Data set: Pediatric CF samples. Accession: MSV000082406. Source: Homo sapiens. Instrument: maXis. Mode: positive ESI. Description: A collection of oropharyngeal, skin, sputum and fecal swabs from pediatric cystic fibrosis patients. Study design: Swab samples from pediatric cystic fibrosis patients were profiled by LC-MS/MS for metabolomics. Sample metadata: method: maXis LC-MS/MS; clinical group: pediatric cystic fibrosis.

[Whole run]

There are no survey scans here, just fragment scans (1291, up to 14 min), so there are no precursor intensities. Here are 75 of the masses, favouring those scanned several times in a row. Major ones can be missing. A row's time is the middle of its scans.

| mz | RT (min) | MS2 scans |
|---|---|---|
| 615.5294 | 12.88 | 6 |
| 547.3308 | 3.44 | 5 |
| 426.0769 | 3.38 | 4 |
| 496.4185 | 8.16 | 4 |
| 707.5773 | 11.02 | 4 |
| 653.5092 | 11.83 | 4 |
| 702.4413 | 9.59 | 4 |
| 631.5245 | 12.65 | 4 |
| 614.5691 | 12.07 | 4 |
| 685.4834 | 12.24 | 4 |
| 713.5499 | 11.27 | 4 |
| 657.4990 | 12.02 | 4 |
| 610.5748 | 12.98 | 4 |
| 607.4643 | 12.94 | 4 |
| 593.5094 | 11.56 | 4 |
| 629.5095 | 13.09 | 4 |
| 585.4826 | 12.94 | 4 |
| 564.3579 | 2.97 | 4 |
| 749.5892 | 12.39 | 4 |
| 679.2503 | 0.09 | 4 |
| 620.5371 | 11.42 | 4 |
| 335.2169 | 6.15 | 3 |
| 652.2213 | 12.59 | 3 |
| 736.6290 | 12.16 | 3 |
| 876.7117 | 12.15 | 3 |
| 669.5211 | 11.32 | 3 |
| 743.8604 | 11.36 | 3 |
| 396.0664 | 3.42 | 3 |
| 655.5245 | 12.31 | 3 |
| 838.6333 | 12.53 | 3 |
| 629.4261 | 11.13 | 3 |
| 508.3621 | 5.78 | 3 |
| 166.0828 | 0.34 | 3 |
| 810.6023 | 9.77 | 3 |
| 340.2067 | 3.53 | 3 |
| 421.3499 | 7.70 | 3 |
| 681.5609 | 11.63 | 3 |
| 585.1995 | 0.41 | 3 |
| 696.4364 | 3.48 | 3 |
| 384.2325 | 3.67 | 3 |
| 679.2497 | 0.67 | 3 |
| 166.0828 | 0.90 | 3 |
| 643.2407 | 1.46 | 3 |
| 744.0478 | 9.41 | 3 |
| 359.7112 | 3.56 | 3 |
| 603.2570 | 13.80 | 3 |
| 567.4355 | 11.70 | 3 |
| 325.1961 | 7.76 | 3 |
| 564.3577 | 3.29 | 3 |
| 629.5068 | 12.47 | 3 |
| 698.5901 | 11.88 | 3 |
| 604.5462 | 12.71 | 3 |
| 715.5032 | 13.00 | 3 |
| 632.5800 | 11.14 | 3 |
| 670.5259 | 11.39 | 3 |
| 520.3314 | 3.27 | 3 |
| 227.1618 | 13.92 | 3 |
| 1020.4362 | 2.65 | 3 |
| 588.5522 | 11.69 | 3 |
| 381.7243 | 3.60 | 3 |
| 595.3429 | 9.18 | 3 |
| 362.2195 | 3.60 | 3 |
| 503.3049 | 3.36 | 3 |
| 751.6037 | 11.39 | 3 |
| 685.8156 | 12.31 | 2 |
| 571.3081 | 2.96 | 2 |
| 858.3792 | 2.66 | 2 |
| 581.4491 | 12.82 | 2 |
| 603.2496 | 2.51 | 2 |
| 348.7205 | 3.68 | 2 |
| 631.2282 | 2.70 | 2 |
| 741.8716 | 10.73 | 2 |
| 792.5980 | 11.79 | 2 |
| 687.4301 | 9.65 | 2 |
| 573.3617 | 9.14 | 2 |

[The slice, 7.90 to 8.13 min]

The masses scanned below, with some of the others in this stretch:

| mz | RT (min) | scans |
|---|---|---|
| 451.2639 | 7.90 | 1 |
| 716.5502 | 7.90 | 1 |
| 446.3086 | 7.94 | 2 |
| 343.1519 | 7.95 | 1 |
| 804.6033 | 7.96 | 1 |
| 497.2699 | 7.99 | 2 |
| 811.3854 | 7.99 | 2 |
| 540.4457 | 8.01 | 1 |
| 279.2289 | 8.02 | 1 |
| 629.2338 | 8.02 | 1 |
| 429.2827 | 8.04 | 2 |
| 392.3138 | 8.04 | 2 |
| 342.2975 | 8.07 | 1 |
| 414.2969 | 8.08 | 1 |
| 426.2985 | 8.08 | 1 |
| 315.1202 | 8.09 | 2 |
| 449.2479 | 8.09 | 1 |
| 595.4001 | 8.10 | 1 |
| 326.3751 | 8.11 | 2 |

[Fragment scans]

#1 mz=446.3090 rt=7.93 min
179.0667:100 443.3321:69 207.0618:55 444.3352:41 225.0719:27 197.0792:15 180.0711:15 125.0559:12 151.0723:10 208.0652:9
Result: Ion formula probably C23H44NO7+. This scan alone may not settle the call. Much of the strong signal is not assigned to this ion.

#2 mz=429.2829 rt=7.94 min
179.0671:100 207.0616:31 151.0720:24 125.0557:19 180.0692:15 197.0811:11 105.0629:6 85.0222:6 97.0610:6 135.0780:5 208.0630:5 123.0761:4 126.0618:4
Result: Ion formula probably C23H41O7+. This scan alone may not settle the call. Much of the strong signal is not assigned to this ion.

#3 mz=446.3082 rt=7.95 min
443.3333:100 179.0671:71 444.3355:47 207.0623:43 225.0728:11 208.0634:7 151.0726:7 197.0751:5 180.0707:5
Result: Ion formula probably C23H44NO7+. This scan alone may not settle the call. Much of the strong signal is not assigned to this ion.

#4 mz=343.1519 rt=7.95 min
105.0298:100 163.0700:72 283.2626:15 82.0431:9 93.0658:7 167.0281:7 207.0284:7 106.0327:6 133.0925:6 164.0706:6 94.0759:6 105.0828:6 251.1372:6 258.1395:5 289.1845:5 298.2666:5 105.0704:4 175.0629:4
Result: Ion formula C20H23O5+; adduct and structure open. This scan alone may not settle the call. Much of the strong signal is not assigned to this ion.

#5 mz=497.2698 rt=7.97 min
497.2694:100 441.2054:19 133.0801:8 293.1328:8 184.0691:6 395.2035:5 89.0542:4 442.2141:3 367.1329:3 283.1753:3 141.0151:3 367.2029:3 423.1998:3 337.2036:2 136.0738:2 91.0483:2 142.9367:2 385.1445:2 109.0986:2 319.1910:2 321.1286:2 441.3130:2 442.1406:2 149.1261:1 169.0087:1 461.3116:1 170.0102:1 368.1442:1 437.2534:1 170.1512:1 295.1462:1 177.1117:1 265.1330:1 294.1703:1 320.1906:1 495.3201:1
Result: Ion formula C24H42NaO9+; adduct and structure open. Another ion of the same compound would help confirm this.

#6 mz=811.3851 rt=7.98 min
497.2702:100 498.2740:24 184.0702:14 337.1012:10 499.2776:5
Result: Likely formula C42H60O14 ([M+Na]+, ion C42H60NaO14+).
Annotated peaks: 497.2702 C24H42NaO9+

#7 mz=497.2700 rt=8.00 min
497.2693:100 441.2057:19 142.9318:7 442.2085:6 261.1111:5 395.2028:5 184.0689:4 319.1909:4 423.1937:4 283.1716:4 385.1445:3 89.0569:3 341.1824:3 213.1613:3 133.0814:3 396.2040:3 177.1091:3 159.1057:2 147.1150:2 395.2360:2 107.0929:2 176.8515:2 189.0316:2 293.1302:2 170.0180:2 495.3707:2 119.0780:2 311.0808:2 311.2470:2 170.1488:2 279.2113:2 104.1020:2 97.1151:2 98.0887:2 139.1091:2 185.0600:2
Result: Ion formula C24H42NaO9+; adduct and structure open. Another ion of the same compound would help confirm this.

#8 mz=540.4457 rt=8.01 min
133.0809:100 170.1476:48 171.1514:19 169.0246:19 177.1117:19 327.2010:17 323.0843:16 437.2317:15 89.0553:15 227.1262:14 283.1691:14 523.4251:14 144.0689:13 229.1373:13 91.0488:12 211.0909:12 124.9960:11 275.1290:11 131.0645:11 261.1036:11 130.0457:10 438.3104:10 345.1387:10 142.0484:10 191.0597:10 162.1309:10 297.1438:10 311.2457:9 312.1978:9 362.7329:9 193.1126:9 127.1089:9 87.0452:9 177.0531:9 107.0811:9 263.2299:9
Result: Likely formula C28H58O8 ([M+NH4]+, ion C28H62NO8+). Much of the strong signal is not assigned to this ion.

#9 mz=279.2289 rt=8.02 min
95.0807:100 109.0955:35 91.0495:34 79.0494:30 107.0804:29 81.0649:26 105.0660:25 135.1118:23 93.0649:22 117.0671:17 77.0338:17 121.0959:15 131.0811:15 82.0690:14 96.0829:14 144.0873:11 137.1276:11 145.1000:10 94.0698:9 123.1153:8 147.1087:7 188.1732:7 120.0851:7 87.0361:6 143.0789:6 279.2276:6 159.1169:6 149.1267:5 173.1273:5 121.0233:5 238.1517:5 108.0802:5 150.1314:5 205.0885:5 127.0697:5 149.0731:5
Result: No confident formula. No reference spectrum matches.

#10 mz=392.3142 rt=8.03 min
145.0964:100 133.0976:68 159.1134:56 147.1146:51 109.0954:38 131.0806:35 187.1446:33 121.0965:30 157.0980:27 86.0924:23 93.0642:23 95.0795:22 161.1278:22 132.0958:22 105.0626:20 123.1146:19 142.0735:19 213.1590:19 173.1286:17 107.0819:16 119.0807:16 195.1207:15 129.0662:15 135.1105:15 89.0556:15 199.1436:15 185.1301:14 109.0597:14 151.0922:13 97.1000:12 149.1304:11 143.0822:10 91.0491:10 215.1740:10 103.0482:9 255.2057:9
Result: Ion formula C24H42NO3+; adduct and structure open. Much of the strong signal is not assigned to this ion.

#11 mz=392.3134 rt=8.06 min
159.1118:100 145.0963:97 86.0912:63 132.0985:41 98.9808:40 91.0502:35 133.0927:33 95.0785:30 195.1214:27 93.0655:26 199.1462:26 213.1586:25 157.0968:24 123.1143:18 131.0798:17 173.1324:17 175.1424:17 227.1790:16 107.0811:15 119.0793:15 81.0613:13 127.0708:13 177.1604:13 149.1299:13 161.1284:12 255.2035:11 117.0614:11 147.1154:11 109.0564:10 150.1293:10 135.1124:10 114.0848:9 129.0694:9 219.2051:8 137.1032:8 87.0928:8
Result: Ion formula probably C24H42NO3+. Much of the strong signal is not assigned to this ion.

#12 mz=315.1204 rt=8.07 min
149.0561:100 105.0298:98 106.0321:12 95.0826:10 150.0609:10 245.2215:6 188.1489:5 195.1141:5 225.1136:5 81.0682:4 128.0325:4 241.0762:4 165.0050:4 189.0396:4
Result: Ion formula C18H19O5+; adduct and structure open. Much of the strong signal is not assigned to this ion.

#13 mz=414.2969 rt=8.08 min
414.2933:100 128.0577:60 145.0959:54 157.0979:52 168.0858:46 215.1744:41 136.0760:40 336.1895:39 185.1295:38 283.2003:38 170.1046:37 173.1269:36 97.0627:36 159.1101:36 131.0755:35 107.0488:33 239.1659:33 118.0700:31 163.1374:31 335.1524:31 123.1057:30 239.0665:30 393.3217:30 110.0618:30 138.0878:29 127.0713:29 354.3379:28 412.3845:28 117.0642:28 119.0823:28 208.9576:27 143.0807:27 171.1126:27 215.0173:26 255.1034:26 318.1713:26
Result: Ion formula probably C24H41NNaO3+. Another ion of the same compound would help confirm this.

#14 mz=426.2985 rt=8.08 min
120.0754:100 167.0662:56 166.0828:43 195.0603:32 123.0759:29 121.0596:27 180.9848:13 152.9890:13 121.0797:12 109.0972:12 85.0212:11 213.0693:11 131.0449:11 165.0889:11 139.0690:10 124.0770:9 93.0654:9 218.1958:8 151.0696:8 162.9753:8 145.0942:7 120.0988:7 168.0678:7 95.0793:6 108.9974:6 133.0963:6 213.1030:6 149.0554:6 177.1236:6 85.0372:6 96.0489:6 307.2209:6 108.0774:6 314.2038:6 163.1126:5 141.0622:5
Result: Ion formula probably C27H40NO3+. Much of the strong signal is not assigned to this ion.

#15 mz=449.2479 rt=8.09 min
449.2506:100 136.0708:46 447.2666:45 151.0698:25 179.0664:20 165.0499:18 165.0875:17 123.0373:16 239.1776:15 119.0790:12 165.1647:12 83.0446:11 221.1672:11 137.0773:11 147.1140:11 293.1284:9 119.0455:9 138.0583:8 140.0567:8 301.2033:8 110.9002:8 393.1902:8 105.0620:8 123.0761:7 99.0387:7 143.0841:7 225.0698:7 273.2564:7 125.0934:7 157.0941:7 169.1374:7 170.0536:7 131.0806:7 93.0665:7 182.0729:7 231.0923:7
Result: Ion formula probably C23H38NaO7+. Another ion of the same compound would help confirm this.

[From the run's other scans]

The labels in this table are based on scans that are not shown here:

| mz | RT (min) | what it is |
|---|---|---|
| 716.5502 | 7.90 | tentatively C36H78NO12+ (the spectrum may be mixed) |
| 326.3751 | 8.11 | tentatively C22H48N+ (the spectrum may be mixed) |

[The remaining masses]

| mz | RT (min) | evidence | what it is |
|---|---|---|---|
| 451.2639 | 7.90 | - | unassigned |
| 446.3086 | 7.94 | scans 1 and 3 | tentatively C23H44NO7+ (the spectrum may be mixed) |
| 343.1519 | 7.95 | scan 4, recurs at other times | probably C20H23O5+ (the spectrum may be mixed) (perhaps background, or a peak's tail) |
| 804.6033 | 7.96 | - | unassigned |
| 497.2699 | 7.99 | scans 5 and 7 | probably C24H42NaO9+ |
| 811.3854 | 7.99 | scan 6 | probably C42H60O14 [M+Na]+ |
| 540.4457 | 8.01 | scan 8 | probably C28H58O8 [M+NH4]+ (the spectrum may be mixed) |
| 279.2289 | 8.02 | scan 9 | unassigned |
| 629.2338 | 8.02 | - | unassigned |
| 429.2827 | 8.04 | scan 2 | tentatively C23H41O7+ (the spectrum may be mixed) |
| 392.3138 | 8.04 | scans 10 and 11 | probably C24H42NO3+ (the spectrum may be mixed) |
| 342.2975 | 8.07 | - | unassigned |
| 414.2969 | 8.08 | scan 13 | tentatively C24H41NNaO3+ |
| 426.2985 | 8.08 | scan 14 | tentatively C27H40NO3+ (the spectrum may be mixed) |
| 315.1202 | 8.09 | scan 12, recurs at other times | probably C18H19O5+ (the spectrum may be mixed) (perhaps background, or a peak's tail) |
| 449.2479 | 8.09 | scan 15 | tentatively C23H38NaO7+ |
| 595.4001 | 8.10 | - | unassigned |